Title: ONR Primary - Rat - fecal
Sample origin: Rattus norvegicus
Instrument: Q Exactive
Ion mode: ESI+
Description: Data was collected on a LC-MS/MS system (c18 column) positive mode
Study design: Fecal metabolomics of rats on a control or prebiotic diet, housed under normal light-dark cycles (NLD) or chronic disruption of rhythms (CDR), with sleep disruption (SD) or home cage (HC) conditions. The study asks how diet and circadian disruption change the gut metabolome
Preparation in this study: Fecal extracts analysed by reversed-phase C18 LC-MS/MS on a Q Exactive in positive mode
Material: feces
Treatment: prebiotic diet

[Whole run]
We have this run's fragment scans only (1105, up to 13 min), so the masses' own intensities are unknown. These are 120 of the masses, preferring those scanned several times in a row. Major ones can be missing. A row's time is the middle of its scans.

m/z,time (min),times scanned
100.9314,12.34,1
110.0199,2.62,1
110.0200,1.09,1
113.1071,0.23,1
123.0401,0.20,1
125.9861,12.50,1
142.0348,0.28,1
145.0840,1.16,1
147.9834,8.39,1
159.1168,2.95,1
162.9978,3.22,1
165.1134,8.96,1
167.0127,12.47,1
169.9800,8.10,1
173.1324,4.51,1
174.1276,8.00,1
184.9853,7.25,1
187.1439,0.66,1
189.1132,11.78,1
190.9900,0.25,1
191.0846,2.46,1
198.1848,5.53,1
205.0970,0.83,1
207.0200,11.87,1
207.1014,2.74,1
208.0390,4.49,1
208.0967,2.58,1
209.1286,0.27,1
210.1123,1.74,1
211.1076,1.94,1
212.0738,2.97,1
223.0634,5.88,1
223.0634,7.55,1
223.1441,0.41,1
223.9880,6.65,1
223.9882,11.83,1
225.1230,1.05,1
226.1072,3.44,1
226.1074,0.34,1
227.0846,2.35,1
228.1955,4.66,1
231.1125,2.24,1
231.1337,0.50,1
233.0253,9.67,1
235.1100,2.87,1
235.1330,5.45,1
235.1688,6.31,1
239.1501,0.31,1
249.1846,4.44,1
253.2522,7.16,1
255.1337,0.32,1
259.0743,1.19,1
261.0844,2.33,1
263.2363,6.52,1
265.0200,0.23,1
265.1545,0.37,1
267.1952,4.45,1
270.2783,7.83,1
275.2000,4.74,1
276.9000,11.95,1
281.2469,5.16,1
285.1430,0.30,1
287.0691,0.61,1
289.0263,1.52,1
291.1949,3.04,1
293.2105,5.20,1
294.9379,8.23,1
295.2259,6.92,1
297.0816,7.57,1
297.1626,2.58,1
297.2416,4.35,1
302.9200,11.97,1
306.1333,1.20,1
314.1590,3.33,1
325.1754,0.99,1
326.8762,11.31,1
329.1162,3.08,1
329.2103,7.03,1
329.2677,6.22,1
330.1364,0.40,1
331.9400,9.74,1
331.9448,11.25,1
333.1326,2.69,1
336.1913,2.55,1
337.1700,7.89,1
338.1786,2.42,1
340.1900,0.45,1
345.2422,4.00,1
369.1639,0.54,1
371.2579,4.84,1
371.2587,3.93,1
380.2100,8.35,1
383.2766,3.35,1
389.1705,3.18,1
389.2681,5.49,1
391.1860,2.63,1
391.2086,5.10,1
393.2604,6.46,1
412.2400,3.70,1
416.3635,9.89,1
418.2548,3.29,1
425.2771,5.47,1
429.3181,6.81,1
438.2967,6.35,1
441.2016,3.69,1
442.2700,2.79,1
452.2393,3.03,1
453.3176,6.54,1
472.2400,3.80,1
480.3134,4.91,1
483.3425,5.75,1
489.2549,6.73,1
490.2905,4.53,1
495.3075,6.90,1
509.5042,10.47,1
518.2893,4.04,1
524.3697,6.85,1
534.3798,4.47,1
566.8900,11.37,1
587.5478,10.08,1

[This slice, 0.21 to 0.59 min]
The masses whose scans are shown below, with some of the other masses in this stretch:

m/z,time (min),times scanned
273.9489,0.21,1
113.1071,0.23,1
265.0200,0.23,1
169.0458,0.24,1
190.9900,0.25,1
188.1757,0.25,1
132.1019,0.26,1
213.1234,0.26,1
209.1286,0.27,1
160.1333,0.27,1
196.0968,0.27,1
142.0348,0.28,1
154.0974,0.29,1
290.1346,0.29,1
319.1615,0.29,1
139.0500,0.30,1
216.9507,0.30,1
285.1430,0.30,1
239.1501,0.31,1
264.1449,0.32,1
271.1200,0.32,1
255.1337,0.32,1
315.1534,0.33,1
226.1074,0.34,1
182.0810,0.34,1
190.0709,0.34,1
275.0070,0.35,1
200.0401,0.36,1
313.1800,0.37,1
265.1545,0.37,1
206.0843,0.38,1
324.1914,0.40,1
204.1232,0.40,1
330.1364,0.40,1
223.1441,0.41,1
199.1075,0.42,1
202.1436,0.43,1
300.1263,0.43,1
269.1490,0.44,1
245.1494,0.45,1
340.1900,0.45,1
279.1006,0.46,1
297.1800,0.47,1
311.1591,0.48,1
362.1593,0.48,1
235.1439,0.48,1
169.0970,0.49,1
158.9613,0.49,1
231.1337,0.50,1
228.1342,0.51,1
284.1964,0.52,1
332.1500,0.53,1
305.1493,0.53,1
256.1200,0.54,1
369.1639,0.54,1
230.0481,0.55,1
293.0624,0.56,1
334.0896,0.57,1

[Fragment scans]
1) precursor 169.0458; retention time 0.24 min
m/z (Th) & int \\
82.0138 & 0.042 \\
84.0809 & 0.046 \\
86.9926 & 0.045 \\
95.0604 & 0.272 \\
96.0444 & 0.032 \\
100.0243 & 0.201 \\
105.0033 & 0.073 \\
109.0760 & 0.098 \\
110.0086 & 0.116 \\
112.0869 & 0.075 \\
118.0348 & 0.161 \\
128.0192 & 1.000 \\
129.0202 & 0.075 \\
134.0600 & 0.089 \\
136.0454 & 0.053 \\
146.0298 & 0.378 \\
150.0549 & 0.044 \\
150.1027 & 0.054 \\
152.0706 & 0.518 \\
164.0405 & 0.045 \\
No confident formula. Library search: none.

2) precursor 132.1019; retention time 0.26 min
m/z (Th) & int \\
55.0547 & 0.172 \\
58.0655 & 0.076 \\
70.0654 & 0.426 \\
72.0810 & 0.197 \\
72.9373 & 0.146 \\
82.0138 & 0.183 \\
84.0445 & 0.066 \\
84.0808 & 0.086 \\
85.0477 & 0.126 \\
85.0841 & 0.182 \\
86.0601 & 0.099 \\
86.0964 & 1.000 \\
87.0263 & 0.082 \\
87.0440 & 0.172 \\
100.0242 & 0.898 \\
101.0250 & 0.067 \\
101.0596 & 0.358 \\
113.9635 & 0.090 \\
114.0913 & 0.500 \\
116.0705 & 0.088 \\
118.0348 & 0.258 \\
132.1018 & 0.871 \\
Likely formula C6H13NO2 ([M+H]+, ion C6H14NO2+).
Peak assignments:
- 55.0547 C4H7+ (loss of C2H7NO2)
- 58.0655 C3H8N+ (loss of C3H6O2)
- 70.0654 C4H8N+ (loss of C2H6O2)
- 72.0810 C4H10N+ (loss of C2H4O2)
- 84.0445 C4H6NO+
- 84.0808 C5H10N+ (loss of CH4O2)
- 86.0601 C4H8NO+ (loss of C2H6O)
- 86.0964 C5H12N+ (loss of CH2O2)
- 87.0440 C4H7O2+ (loss of C2H7N)
- 101.0596 C5H9O2+ (loss of CH5N)
- 114.0913 C6H12NO+ (loss of H2O)
- 116.0705 C5H10NO2+ (loss of CH4)
- 132.1018 C6H14NO2+ (precursor)
Chance of each structure for C6H13NO2 [M+H]+:
- 5-(methylamino)pentanoic acid, CNCCCCC(=O)O (0.23)
- something else (0.77)

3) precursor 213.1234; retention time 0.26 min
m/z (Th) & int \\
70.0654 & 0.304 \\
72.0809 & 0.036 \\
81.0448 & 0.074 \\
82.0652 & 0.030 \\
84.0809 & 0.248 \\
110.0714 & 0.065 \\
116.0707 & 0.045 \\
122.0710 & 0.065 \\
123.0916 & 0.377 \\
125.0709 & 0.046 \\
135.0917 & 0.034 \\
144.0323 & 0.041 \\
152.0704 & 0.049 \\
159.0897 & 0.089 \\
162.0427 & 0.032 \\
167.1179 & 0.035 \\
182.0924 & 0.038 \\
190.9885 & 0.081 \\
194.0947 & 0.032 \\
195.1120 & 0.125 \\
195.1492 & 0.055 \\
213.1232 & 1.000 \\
Composition C10H17N2O3+; not identified further.
Peak assignments:
- 70.0654 C4H8N+ (loss of C6H9NO3)
- 72.0809 C4H10N+ (loss of C6H7NO3)
- 81.0448 C4H5N2+ (loss of C6H12O3)
- 82.0652 C5H8N+ (loss of C5H9NO3)
- 84.0809 C5H10N+ (loss of C5H7NO3)
- 116.0707 C5H10NO2+ (loss of C5H7NO)
- 123.0916 C7H11N2+ (loss of C3H6O3)
- 125.0709 C6H9N2O+ (loss of C4H8O2)
- 135.0917 C8H11N2+ (loss of C2H6O3)
- 152.0704 C8H10NO2+ (loss of C2H7NO)
- 167.1179 C9H15N2O+ (loss of CH2O2)
- 195.1120 C10H15N2O2+ (loss of H2O)
- 213.1232 C10H17N2O3+ (precursor)
Chance of each structure for C10H16N2O3 [M+H]+:
- Pro-Pro, O=C(O)C1CCCN1C(=O)C1CCCN1 (0.35)
- something else (0.65)

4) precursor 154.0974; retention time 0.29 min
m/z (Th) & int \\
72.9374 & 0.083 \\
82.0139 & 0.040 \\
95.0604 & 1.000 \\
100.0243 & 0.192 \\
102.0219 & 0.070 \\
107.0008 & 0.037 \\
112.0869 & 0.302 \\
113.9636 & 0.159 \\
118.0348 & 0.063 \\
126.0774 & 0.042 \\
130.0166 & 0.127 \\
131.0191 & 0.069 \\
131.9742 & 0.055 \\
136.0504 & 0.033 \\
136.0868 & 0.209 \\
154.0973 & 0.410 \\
Composition C7H12N3O+; not identified further. This ion alone may not settle the call.
Peak assignments:
- 95.0604 C5H7N2+ (loss of C2H5NO)
- 112.0869 C5H10N3+ (loss of C2H2O)
- 136.0868 C7H10N3+ (loss of H2O)
- 154.0973 C7H12N3O+ (precursor)

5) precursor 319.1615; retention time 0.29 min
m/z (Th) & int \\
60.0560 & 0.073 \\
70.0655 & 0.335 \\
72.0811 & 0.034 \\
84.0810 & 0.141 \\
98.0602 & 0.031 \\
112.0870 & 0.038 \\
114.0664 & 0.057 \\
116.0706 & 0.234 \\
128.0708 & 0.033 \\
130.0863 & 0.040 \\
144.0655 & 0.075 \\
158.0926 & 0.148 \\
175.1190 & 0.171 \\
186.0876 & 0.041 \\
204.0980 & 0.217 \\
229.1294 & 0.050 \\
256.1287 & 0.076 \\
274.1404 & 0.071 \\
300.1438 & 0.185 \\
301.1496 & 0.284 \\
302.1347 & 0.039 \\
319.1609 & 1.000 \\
Likely formula C12H22N4O6 ([M+H]+, ion C12H23N4O6+). Likely class: Carboxylic acids and derivatives.
Peak assignments:
- 70.0655 C4H8N+
- 72.0811 C4H10N+
- 84.0810 C5H10N+
- 98.0602 C5H8NO+
- 112.0870 C5H10N3+
- 114.0664 C4H8N3O+
- 116.0706 C5H10NO2+
- 128.0708 C6H10NO2+ (loss of C6H13N3O4)
- 130.0863 C6H12NO2+ (loss of C6H11N3O4)
- 144.0655 C6H10NO3+ (loss of C6H13N3O3)
- 158.0926 C6H12N3O2+ (loss of C6H11NO4)
- 175.1190 C6H15N4O2+ (loss of C6H8O4)
- 186.0876 C7H12N3O3+ (loss of C5H11NO3)
- 204.0980 C7H14N3O4+ (loss of C5H9NO2)
- 229.1294 C9H17N4O3+ (loss of C3H6O3)
- 256.1287 C11H18N3O4+ (loss of CH5NO2)
- 274.1404 C11H20N3O5+ (loss of CH3NO)
- 300.1438 C12H20N4O5+•
- 301.1496 C12H21N4O5+ (loss of H2O)
- 302.1347 C12H20N3O6+ (loss of NH3)
- 319.1609 C12H23N4O6+ (precursor)
Chance of each structure for C12H22N4O6 [M+H]+:
- Imidazolone A, NC(CCCN=C1NC(=O)C(CC(O)C(O)CO)N1)C(=O)O (0.32)
- NC1=NC(CC(O)C(O)CO)C(=O)N1CCCC(N)C(=O)O (0.09)
- N=C1NC(=O)C(CC(O)C(O)CO)N1CCCC(N)C(=O)O (0.07)
- CC1(O)NC(=NCCCC(N)C(=O)O)NC(C)(C(=O)O)C1O (0.04)
- something else (0.48)

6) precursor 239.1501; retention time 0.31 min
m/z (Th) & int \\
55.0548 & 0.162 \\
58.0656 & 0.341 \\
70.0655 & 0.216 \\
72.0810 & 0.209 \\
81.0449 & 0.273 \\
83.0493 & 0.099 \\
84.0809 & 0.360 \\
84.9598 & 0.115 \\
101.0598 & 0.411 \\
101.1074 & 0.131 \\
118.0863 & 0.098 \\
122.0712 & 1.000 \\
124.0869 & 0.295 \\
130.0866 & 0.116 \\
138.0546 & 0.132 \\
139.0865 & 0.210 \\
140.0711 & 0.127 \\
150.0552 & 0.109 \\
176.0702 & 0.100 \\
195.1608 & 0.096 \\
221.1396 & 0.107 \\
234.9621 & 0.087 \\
Neutral losses: H2O to 221.1396. Ranked ion formulas (unconfirmed): C11H19N4O2+, score 0.86. Under C11H19N4O2+: assigned ions: 195.1608 C10H19N4+, 150.0552 C8H8NO2+, 140.0711 C7H10NO2+, 139.0865 C7H11N2O+, 138.0546 C7H8NO2+, 130.0866 C6H12NO2+, 124.0869 C6H10N3+, 122.0712 C6H8N3+, 118.0863 C5H12NO2+, 101.1074 C5H13N2+, 101.0598 C5H9O2+, 84.0809 C5H10N+, 83.0493 C5H7O+, 81.0449 C4H5N2+, 72.0810 C4H10N+, 70.0655 C4H8N+, 58.0656 C3H8N+, 55.0548 C4H7+. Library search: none.

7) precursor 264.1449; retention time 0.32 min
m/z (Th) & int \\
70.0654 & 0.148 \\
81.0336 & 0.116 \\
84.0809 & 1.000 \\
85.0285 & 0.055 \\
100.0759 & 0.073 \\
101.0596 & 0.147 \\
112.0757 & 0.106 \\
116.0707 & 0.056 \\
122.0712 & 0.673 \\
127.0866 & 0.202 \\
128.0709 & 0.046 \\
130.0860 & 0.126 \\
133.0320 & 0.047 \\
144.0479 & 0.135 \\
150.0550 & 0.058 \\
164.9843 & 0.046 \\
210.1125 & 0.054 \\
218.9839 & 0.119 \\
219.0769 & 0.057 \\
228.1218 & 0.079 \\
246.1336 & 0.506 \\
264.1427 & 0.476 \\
Likely formula C11H21NO6 ([M+H]+, ion C11H22NO6+). This scan alone may not settle the call.
Peak assignments:
- 70.0654 C4H8N+ (loss of C7H14O6)
- 81.0336 C5H5O+
- 84.0809 C5H10N+ (loss of C6H12O6)
- 85.0285 C4H5O2+ (loss of C7H17NO4)
- 100.0759 C5H10NO+ (loss of C6H12O5)
- 101.0596 C5H9O2+ (loss of C6H13NO4)
- 112.0757 C6H10NO+ (loss of C5H12O5)
- 116.0707 C5H10NO2+ (loss of C6H12O4)
- 128.0709 C6H10NO2+ (loss of C5H12O4)
- 130.0860 C6H12NO2+ (loss of C5H10O4)
- 150.0550 C8H8NO2+
- 210.1125 C11H16NO3+ (loss of 3 H2O)
- 228.1218 C11H18NO4+ (loss of 2 H2O)
- 246.1336 C11H20NO5+ (loss of H2O)
- 264.1427 C11H22NO6+ (precursor)
Chance of each structure for C11H21NO6 [M+H]+:
- CC(C)CC(NCC(=O)C(O)C(O)CO)C(=O)O (0.12)
- CC(C)CC(NCC1(O)OCC(O)C1O)C(=O)O (in silico) (0.03)
- something else (0.85)

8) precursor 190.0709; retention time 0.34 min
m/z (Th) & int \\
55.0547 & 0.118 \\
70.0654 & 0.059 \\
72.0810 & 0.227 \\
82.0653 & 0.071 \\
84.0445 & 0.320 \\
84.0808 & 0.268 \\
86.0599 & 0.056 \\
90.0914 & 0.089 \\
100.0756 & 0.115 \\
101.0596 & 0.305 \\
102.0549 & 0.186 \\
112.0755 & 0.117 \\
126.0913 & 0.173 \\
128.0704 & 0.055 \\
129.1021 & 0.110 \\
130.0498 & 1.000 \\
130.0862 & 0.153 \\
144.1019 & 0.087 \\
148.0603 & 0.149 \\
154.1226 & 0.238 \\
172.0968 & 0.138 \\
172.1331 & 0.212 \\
Likely formula C7H11NO5 ([M+H]+, ion C7H12NO5+).
Peak assignments:
- 55.0547 C4H7+ (loss of C3H5NO5)
- 70.0654 C4H8N+ (loss of C3H4O5)
- 72.0810 C4H10N+ (loss of C3H2O5)
- 82.0653 C5H8N+ (loss of C2H4O5)
- 84.0445 C4H6NO+ (loss of C3H6O4)
- 84.0808 C5H10N+ (loss of C2H2O5)
- 86.0599 C4H8NO+ (loss of C3H4O4)
- 90.0914 C4H12NO+ (loss of C3O4)
- 100.0756 C5H10NO+ (loss of C2H2O4)
- 101.0596 C5H9O2+ (loss of C2H3NO3)
- 102.0549 C4H8NO2+ (loss of C3H4O3)
- 112.0755 C6H10NO+ (loss of CH2O4)
- 128.0704 C6H10NO2+ (loss of CH2O3)
- 130.0498 C5H8NO3+ (loss of C2H4O2)
- 148.0603 C5H10NO4+ (loss of C2H2O)
Chance of each structure for C7H11NO5 [M+H]+:
- N-acetyl-dl-glutamic acid, CC(=O)NC(CCC(=O)O)C(=O)O (0.46)
- something else (0.54)

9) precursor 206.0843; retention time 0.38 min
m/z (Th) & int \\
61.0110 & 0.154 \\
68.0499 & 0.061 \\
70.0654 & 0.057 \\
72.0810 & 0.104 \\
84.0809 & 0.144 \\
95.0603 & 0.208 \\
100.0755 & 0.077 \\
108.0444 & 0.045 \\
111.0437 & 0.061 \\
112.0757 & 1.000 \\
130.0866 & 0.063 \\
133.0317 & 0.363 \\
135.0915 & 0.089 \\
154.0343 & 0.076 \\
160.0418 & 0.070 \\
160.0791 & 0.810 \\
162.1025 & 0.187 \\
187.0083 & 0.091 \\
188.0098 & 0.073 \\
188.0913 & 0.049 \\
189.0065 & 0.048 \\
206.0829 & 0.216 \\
Likely formula C8H15NO3S ([M+H]+, ion C8H16NO3S+).
Peak assignments:
- 61.0110 C2H5S+ (loss of C6H11NO3)
- 68.0499 C4H6N+ (loss of C4H10O3S)
- 70.0654 C4H8N+ (loss of C4H8O3S)
- 72.0810 C4H10N+ (loss of C4H6O3S)
- 84.0809 C5H10N+ (loss of C3H6O3S)
- 100.0755 C5H10NO+ (loss of C3H6O2S)
- 108.0444 C6H6NO+
- 111.0437 C6H7O2+
- 112.0757 C6H10NO+ (loss of C2H6O2S)
- 130.0866 C6H12NO2+ (loss of C2H4OS)
- 133.0317 C5H9O2S+ (loss of C3H7NO)
- 160.0418 C6H10NO2S+ (loss of C2H6O)
- 160.0791 C7H14NOS+ (loss of CH2O2)
- 206.0829 C8H16NO3S+ (precursor)
Chance of each structure for C8H15NO3S [M+H]+:
- CSCCC(NC(C)C=O)C(=O)O (0.10)
- something else (0.90)

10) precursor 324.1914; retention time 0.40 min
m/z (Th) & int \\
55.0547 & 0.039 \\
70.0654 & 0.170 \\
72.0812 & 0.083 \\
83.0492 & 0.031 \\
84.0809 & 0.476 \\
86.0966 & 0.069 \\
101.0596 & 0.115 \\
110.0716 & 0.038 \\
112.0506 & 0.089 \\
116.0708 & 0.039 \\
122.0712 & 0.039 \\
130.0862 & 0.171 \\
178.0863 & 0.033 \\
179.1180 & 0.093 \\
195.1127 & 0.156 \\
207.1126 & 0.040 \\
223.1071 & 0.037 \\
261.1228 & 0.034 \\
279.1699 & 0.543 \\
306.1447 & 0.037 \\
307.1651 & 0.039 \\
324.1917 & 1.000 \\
C16H26N3O4+ fits the precursor's mass; [M+H]+ of C16H25N3O4. Structure not assigned.
Peak assignments:
- 55.0547 C4H7+
- 70.0654 C4H8N+
- 72.0812 C4H10N+
- 83.0492 C5H7O+
- 84.0809 C5H10N+
- 86.0966 C5H12N+
- 101.0596 C5H9O2+
- 110.0716 C5H8N3+
- 112.0506 C4H6N3O+
- 116.0708 C5H10NO2+
- 122.0712 C6H8N3+
- 130.0862 C6H12NO2+ (loss of C10H14N2O2)
- 178.0863 C10H12NO2+ (loss of C6H14N2O2)
- 179.1180 C10H15N2O+ (loss of C6H11NO3)
- 195.1127 C10H15N2O2+ (loss of C6H11NO2)
- 207.1126 C11H15N2O2+ (loss of C5H11NO2)
- 223.1071 C11H15N2O3+ (loss of C5H11NO)
- 261.1228 C14H17N2O3+
- 279.1699 C15H23N2O3+ (loss of CH3NO)
- 307.1651 C16H23N2O4+ (loss of NH3)
- 324.1917 C16H26N3O4+ (precursor)

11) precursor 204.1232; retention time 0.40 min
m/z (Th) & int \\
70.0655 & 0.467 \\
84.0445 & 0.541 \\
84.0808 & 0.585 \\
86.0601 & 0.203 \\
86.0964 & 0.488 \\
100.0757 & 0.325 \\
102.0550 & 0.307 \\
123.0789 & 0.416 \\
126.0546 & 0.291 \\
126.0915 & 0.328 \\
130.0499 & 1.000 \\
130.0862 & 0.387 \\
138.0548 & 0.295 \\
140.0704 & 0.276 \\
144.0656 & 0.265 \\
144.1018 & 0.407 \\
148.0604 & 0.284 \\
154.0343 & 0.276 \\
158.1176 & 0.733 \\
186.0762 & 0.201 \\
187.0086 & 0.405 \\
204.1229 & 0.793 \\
Composition C9H18NO4+; not identified further.
Peak assignments:
- 70.0655 C4H8N+ (loss of C5H10O4)
- 84.0445 C4H6NO+ (loss of C5H12O3)
- 84.0808 C5H10N+ (loss of C4H8O4)
- 86.0601 C4H8NO+ (loss of C5H10O3)
- 86.0964 C5H12N+ (loss of C4H6O4)
- 100.0757 C5H10NO+ (loss of C4H8O3)
- 102.0550 C4H8NO2+ (loss of C5H10O2)
- 126.0546 C6H8NO2+
- 126.0915 C7H12NO+ (loss of C2H6O3)
- 130.0499 C5H8NO3+ (loss of C4H10O)
- 130.0862 C6H12NO2+ (loss of C3H6O2)
- 138.0548 C7H8NO2+
- 140.0704 C7H10NO2+
- 144.0656 C6H10NO3+ (loss of C3H8O)
- 144.1018 C7H14NO2+ (loss of C2H4O2)
- 148.0604 C5H10NO4+ (loss of C4H8)
- 158.1176 C8H16NO2+ (loss of CH2O2)
- 204.1229 C9H18NO4+ (precursor)

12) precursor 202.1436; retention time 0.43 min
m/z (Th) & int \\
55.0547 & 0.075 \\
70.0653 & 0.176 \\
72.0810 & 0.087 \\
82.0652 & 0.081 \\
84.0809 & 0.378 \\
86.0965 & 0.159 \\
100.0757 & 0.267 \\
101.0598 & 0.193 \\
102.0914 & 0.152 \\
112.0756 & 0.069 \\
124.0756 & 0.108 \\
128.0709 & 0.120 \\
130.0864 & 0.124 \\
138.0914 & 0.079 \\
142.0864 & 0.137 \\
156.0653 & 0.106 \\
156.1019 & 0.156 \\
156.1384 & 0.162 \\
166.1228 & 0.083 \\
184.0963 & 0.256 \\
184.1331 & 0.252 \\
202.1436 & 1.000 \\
Likely formula C10H19NO3 ([M+H]+, ion C10H20NO3+).
Peak assignments:
- 55.0547 C4H7+ (loss of C6H13NO3)
- 70.0653 C4H8N+ (loss of C6H12O3)
- 72.0810 C4H10N+ (loss of C6H10O3)
- 82.0652 C5H8N+ (loss of C5H12O3)
- 84.0809 C5H10N+ (loss of C5H10O3)
- 86.0965 C5H12N+ (loss of C5H8O3)
- 100.0757 C5H10NO+ (loss of C5H10O2)
- 101.0598 C5H9O2+ (loss of C5H11NO)
- 102.0914 C5H12NO+ (loss of C5H8O2)
- 112.0756 C6H10NO+ (loss of C4H10O2)
- 124.0756 C7H10NO+
- 128.0709 C6H10NO2+ (loss of C4H10O)
- 130.0864 C6H12NO2+ (loss of C4H8O)
- 138.0914 C8H12NO+
- 142.0864 C7H12NO2+ (loss of C3H8O)
- 156.1019 C8H14NO2+ (loss of C2H6O)
- 156.1384 C9H18NO+ (loss of CH2O2)
- 166.1228 C10H16NO+ (loss of 2 H2O)
- 184.1331 C10H18NO2+ (loss of H2O)
- 202.1436 C10H20NO3+ (precursor)
Chance of each structure for C10H19NO3 [M+H]+:
- CC(=O)CC(C)NC(C(=O)O)C(C)C (0.10)
- something else (0.90)

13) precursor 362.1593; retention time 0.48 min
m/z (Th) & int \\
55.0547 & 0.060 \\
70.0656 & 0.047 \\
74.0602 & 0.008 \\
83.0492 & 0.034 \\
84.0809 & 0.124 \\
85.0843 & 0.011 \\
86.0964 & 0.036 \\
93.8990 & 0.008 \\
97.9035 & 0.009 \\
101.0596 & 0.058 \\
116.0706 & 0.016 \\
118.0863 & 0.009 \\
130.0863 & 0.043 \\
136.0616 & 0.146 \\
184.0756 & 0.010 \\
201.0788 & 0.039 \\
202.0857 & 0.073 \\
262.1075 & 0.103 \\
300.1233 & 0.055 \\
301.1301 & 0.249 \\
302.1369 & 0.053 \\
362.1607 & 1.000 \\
Low-mass fragments fit 116.0706 C5H10NO2+, 86.0964 C5H12N+, 84.0809 C5H10N+, 83.0492 C5H7O+, 70.0656 C4H8N+, 55.0547 C4H7+. Often a marker: 84.0809 (lysine or pipecolate immonium), 70.0656 (proline immonium); isomers are possible. No confident formula. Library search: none.

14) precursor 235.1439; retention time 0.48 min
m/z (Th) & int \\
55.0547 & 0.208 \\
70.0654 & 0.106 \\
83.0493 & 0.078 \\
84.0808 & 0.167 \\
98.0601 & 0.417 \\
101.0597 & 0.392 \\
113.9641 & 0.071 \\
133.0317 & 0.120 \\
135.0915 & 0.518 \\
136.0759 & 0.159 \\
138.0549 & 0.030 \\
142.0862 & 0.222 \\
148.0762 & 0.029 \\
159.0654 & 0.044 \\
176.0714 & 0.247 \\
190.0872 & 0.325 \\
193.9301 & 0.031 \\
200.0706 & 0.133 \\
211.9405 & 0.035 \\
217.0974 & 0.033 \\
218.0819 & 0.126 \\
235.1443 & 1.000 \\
Tentative composition C13H19N2O2+. The call may need more than this one scan.
Peak assignments:
- 55.0547 C4H7+ (loss of C9H12N2O2)
- 70.0654 C4H8N+ (loss of C9H11NO2)
- 83.0493 C5H7O+ (loss of C8H12N2O)
- 84.0808 C5H10N+ (loss of C8H9NO2)
- 98.0601 C5H8NO+ (loss of C8H11NO)
- 101.0597 C5H9O2+ (loss of C8H10N2)
- 135.0915 C8H11N2+ (loss of C5H8O2)
- 136.0759 C8H10NO+ (loss of C5H9NO)
- 138.0549 C7H8NO2+ (loss of C6H11N)
- 142.0862 C7H12NO2+ (loss of C6H7N)
- 148.0762 C9H10NO+ (loss of C4H9NO)
- 176.0714 C10H10NO2+ (loss of C3H9N)
- 190.0872 C11H12NO2+ (loss of C2H7N)
- 235.1443 C13H19N2O2+ (precursor)

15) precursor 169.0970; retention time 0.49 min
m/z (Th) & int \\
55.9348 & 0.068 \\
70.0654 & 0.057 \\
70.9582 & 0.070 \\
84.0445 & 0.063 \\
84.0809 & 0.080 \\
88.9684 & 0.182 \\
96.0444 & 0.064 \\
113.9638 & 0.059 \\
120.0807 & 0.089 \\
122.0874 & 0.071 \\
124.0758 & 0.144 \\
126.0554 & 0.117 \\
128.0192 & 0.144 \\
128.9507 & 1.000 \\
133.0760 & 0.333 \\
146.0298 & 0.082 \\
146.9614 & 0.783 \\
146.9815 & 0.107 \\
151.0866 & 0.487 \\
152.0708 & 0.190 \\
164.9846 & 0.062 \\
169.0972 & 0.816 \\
Tentative composition C8H13N2O2+. Much of the strong signal is not assigned to this ion.

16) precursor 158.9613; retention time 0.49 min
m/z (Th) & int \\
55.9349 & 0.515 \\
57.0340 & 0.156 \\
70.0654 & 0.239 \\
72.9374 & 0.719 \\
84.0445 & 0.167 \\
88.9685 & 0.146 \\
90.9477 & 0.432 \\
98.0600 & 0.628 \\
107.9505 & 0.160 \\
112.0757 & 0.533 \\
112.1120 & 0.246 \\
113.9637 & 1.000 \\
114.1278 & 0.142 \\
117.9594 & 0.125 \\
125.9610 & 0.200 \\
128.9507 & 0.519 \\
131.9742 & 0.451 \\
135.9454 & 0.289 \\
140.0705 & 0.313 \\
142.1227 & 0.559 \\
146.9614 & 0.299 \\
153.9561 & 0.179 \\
Likely salt cluster ion.

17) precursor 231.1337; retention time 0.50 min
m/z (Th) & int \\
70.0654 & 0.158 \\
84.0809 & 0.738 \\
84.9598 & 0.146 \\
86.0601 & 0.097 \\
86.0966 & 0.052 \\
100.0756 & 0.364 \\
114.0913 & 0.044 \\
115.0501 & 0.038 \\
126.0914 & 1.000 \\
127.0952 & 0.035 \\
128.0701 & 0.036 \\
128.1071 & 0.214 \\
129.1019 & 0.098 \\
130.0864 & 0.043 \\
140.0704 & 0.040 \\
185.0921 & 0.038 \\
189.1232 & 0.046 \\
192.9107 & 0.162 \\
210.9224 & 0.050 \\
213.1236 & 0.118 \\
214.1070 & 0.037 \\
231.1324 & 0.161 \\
Likely N,N'-Diacetyl-lysine, CC(=O)NCCCCC(NC(C)=O)C(=O)O (C10H18N2O4, [M+H]+).
Peak assignments:
- 70.0654 C4H8N+ (loss of C6H11NO4)
- 84.0809 C5H10N+ (loss of C5H9NO4)
- 86.0601 C4H8NO+ (loss of C6H11NO3)
- 86.0966 C5H12N+ (loss of C5H7NO4)
- 100.0756 C5H10NO+ (loss of C5H9NO3)
- 114.0913 C6H12NO+ (loss of C4H7NO3)
- 126.0914 C7H12NO+ (loss of C3H7NO3)
- 128.1071 C7H14NO+ (loss of C3H5NO3)
- 129.1019 C6H13N2O+ (loss of C4H6O3)
- 130.0864 C6H12NO2+ (loss of C4H7NO2)
- 189.1232 C8H17N2O3+ (loss of C2H2O)
- 213.1236 C10H17N2O3+ (loss of H2O)
- 231.1324 C10H19N2O4+ (precursor)
Chance of each structure for C10H18N2O4 [M+H]+:
- N,N'-Diacetyl-lysine, CC(=O)NCCCCC(NC(C)=O)C(=O)O (0.73)
- something else (0.27)

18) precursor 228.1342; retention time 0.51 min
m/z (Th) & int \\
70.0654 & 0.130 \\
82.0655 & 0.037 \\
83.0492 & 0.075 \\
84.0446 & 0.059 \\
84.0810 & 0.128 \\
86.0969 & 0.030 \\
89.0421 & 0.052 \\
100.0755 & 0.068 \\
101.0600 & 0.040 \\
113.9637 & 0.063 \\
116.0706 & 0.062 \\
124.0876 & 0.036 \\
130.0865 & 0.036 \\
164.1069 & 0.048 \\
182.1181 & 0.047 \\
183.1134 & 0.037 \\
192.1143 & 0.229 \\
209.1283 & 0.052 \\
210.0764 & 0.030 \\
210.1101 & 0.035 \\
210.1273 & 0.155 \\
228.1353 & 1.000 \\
Composition C10H18N3O3+; not identified further. This ion alone may not settle the call.
Peak assignments:
- 70.0654 C4H8N+ (loss of C6H10N2O3)
- 82.0655 C5H8N+ (loss of C5H10N2O3)
- 83.0492 C5H7O+ (loss of C5H11N3O2)
- 84.0446 C4H6NO+ (loss of C6H12N2O2)
- 84.0810 C5H10N+ (loss of C5H8N2O3)
- 86.0969 C5H12N+ (loss of C5H6N2O3)
- 100.0755 C5H10NO+ (loss of C5H8N2O2)
- 101.0600 C5H9O2+ (loss of C5H9N3O)
- 116.0706 C5H10NO2+ (loss of C5H8N2O)
- 124.0876 C6H10N3+ (loss of C4H8O3)
- 130.0865 C6H12NO2+ (loss of C4H6N2O)
- 183.1134 C9H15N2O2+ (loss of CH3NO)
- 192.1143 C10H14N3O+ (loss of 2 H2O)
- 228.1353 C10H18N3O3+ (precursor)

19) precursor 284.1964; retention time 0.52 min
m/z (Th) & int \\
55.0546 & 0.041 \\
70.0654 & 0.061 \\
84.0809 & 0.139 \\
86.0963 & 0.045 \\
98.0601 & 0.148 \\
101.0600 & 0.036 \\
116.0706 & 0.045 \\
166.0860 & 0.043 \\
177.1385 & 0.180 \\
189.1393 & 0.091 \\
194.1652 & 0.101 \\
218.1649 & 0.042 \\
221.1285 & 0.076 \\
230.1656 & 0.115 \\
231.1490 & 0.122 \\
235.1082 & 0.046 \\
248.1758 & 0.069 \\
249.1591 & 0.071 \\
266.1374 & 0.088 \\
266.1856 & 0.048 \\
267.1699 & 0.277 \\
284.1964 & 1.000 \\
Tentative composition C14H26N3O3+. This scan alone may not settle the call.
Peak assignments:
- 55.0546 C4H7+
- 70.0654 C4H8N+
- 84.0809 C5H10N+
- 86.0963 C5H12N+ (loss of C9H14N2O3)
- 98.0601 C5H8NO+ (loss of C9H18N2O2)
- 101.0600 C5H9O2+ (loss of C9H17N3O)
- 116.0706 C5H10NO2+ (loss of C9H16N2O)
- 166.0860 C9H12NO2+ (loss of C5H14N2O)
- 177.1385 C11H17N2+ (loss of C3H9NO3)
- 189.1393 C12H17N2+
- 194.1652 C11H20N3+ (loss of C3H6O3)
- 218.1649 C13H20N3+
- 221.1285 C12H17N2O2+
- 230.1656 C14H20N3+ (loss of 3 H2O)
- 231.1490 C14H19N2O+ (loss of 2 H2O + NH3)
- 248.1758 C14H22N3O+ (loss of 2 H2O)
- 249.1591 C14H21N2O2+ (loss of H2O + NH3)
- 266.1856 C14H24N3O2+ (loss of H2O)
- 267.1699 C14H23N2O3+ (loss of NH3)
- 284.1964 C14H26N3O3+ (precursor)

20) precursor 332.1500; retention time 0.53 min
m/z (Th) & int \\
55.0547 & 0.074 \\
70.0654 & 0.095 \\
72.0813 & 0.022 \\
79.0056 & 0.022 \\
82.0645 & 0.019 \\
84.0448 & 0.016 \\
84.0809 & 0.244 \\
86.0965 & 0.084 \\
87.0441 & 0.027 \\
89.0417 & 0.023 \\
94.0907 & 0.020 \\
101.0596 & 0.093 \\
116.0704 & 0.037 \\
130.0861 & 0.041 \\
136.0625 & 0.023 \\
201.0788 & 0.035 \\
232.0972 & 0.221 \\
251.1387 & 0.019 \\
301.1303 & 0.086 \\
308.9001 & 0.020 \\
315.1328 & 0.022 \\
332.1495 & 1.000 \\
Tentative composition C18H22NO5+.
Peak assignments:
- 55.0547 C4H7+
- 70.0654 C4H8N+
- 72.0813 C4H10N+
- 82.0645 C5H8N+
- 84.0448 C4H6NO+
- 84.0809 C5H10N+
- 86.0965 C5H12N+
- 87.0441 C4H7O2+
- 101.0596 C5H9O2+
- 116.0704 C5H10NO2+
- 130.0861 C6H12NO2+
- 201.0788 C12H11NO2+•
- 232.0972 C13H14NO3+ (loss of C5H8O2)
- 301.1303 C17H19NO4+•
- 332.1495 C18H22NO5+ (precursor)

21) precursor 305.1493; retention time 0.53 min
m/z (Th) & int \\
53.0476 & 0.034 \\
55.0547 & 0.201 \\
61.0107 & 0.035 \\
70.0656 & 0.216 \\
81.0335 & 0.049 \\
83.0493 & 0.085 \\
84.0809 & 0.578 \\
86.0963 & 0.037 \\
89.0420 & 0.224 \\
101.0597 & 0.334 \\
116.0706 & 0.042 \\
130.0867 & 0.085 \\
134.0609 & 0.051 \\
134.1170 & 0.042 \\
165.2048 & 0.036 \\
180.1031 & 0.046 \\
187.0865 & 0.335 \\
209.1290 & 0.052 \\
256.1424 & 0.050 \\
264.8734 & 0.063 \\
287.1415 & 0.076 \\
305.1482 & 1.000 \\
Tentative composition C16H21N2O4+. This ion alone may not settle the call.
Peak assignments:
- 55.0547 C4H7+
- 70.0656 C4H8N+
- 81.0335 C5H5O+
- 83.0493 C5H7O+
- 84.0809 C5H10N+
- 86.0963 C5H12N+
- 101.0597 C5H9O2+
- 116.0706 C5H10NO2+ (loss of C11H11NO2)
- 130.0867 C6H12NO2+ (loss of C10H9NO2)
- 134.0609 C8H8NO+ (loss of C8H13NO3)
- 134.1170 C6H16NO2+ (loss of C10H5NO2)
- 187.0865 C11H11N2O+ (loss of C5H10O3)
- 209.1290 C11H17N2O2+ (loss of C5H4O2)
- 305.1482 C16H21N2O4+ (precursor)

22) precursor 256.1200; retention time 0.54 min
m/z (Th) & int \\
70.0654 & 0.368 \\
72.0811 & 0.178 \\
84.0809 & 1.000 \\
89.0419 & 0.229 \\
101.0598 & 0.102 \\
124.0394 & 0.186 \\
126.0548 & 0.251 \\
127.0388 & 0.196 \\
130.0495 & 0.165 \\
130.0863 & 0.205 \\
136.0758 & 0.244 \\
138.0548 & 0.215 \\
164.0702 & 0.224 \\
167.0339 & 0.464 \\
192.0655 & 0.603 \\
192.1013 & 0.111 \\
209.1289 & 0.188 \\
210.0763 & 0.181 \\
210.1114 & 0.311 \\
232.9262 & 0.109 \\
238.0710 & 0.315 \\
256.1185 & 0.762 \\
Low-mass fragments fit 136.0758 C8H10NO+, 84.0809 C5H10N+, 72.0811 C4H10N+, 70.0654 C4H8N+. Often a marker: 136.0758 (tyrosine immonium), 84.0809 (lysine or pipecolate immonium), 70.0654 (proline immonium); isomers are possible. No confident formula. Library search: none.

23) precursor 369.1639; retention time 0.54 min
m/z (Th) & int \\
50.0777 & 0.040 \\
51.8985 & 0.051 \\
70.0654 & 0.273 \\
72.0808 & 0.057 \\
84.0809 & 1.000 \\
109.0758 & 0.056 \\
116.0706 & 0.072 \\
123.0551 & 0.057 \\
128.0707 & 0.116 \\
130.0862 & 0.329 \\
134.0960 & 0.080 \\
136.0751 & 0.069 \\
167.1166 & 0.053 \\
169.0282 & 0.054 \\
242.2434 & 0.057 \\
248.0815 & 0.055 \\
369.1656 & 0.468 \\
Low-mass fragments fit 134.0960 C9H12N+, 116.0706 C5H10NO2+, 109.0758 C6H9N2+, 84.0809 C5H10N+, 72.0808 C4H10N+, 70.0654 C4H8N+. Often a marker: 84.0809 (lysine or pipecolate immonium), 70.0654 (proline immonium); isomers are possible. Ranked ion formulas (unconfirmed): C11H26N6O6P+, score 0.11; C17H25N2O7+, score 0.11. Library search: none.

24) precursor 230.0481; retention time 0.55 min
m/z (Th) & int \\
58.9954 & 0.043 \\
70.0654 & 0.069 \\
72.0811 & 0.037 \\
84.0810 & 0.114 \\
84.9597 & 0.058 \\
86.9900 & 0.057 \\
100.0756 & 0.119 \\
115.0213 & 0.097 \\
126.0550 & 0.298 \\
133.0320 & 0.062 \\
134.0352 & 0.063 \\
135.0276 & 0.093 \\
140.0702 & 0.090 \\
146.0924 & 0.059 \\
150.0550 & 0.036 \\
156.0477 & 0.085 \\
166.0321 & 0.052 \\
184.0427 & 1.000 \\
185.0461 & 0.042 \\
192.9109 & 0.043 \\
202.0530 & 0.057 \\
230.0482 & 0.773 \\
Tentative composition C9H12NO4S+.
Peak assignments:
- 58.9954 C2H3S+ (loss of C7H9NO4)
- 70.0654 C4H8N+ (loss of C5H4O4S)
- 84.0810 C5H10N+ (loss of C4H2O4S)
- 86.9900 C3H3OS+ (loss of C6H9NO3)
- 100.0756 C5H10NO+ (loss of C4H2O3S)
- 115.0213 C5H7OS+ (loss of C4H5NO3)
- 126.0550 C6H8NO2+ (loss of C3H4O2S)
- 133.0320 C5H9O2S+ (loss of C4H3NO2)
- 140.0702 C7H10NO2+ (loss of C2H2O2S)
- 156.0477 C7H10NOS+ (loss of C2H2O3)
- 166.0321 C8H8NOS+ (loss of CH2O2 + H2O)
- 184.0427 C8H10NO2S+ (loss of CH2O2)
- 202.0530 C8H12NO3S+ (loss of CO)
- 230.0482 C9H12NO4S+ (precursor)

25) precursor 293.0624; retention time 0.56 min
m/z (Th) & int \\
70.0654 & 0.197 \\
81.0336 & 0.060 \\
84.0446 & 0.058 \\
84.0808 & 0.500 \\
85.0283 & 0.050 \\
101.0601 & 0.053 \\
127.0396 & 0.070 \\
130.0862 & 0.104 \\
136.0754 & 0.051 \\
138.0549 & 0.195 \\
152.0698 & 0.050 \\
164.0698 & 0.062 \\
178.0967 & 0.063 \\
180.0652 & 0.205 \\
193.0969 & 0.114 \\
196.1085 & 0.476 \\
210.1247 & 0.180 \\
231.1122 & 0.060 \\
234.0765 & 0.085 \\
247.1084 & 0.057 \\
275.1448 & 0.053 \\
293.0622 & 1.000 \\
Low-mass fragments fit 127.0396 C6H7O3+, 101.0601 C5H9O2+, 85.0283 C4H5O2+, 84.0808 C5H10N+, 84.0446 C4H6NO+, 81.0336 C5H5O+, 70.0654 C4H8N+. Often a marker: 84.0808 (lysine or pipecolate immonium), 70.0654 (proline immonium); isomers are possible. No confident formula. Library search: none.

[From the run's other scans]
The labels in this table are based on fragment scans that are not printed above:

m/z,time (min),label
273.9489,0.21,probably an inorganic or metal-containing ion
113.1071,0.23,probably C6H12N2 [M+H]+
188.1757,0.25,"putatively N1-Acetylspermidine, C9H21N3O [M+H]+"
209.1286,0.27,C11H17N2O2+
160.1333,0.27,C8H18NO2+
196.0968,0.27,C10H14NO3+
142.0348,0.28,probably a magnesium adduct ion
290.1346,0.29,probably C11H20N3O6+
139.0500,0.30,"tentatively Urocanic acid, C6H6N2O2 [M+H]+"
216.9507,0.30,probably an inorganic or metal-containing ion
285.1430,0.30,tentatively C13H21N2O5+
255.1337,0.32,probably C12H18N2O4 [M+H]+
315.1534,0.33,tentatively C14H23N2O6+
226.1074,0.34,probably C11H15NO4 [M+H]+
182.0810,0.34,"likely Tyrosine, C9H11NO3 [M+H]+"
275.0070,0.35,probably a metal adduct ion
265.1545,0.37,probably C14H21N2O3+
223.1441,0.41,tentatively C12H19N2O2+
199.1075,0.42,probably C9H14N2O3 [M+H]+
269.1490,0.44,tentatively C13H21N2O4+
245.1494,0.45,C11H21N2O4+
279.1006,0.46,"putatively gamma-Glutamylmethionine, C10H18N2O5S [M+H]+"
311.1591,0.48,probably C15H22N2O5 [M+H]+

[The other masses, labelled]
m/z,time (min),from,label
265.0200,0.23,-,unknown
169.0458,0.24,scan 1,unknown
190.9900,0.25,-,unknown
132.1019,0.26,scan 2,probably C6H13NO2 [M+H]+
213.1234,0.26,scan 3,C10H17N2O3+
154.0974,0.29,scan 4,probably C7H12N3O+
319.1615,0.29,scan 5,probably C12H22N4O6 [M+H]+
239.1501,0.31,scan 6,unknown
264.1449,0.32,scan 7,probably C11H21NO6 [M+H]+
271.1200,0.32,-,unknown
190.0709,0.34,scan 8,probably C7H11NO5 [M+H]+
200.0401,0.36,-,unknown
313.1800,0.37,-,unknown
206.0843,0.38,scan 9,probably C8H15NO3S [M+H]+
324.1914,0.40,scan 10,probably C16H25N3O4 [M+H]+
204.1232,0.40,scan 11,C9H18NO4+
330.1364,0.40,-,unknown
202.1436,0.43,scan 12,probably C10H19NO3 [M+H]+
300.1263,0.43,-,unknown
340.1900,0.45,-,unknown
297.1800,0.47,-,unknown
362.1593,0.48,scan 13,unknown
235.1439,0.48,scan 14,tentatively C13H19N2O2+
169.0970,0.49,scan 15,tentatively C8H13N2O2+ (the spectrum may be mixed)
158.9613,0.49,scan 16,probably a salt cluster ion
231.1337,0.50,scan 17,"likely N,N'-Diacetyl-lysine, C10H18N2O4 [M+H]+"
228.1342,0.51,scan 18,probably C10H18N3O3+
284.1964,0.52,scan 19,tentatively C14H26N3O3+
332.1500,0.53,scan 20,tentatively C18H22NO5+
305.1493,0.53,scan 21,tentatively C16H21N2O4+
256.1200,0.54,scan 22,unknown
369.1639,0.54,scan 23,unknown
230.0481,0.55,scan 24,tentatively C9H12NO4S+
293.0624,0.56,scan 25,unknown
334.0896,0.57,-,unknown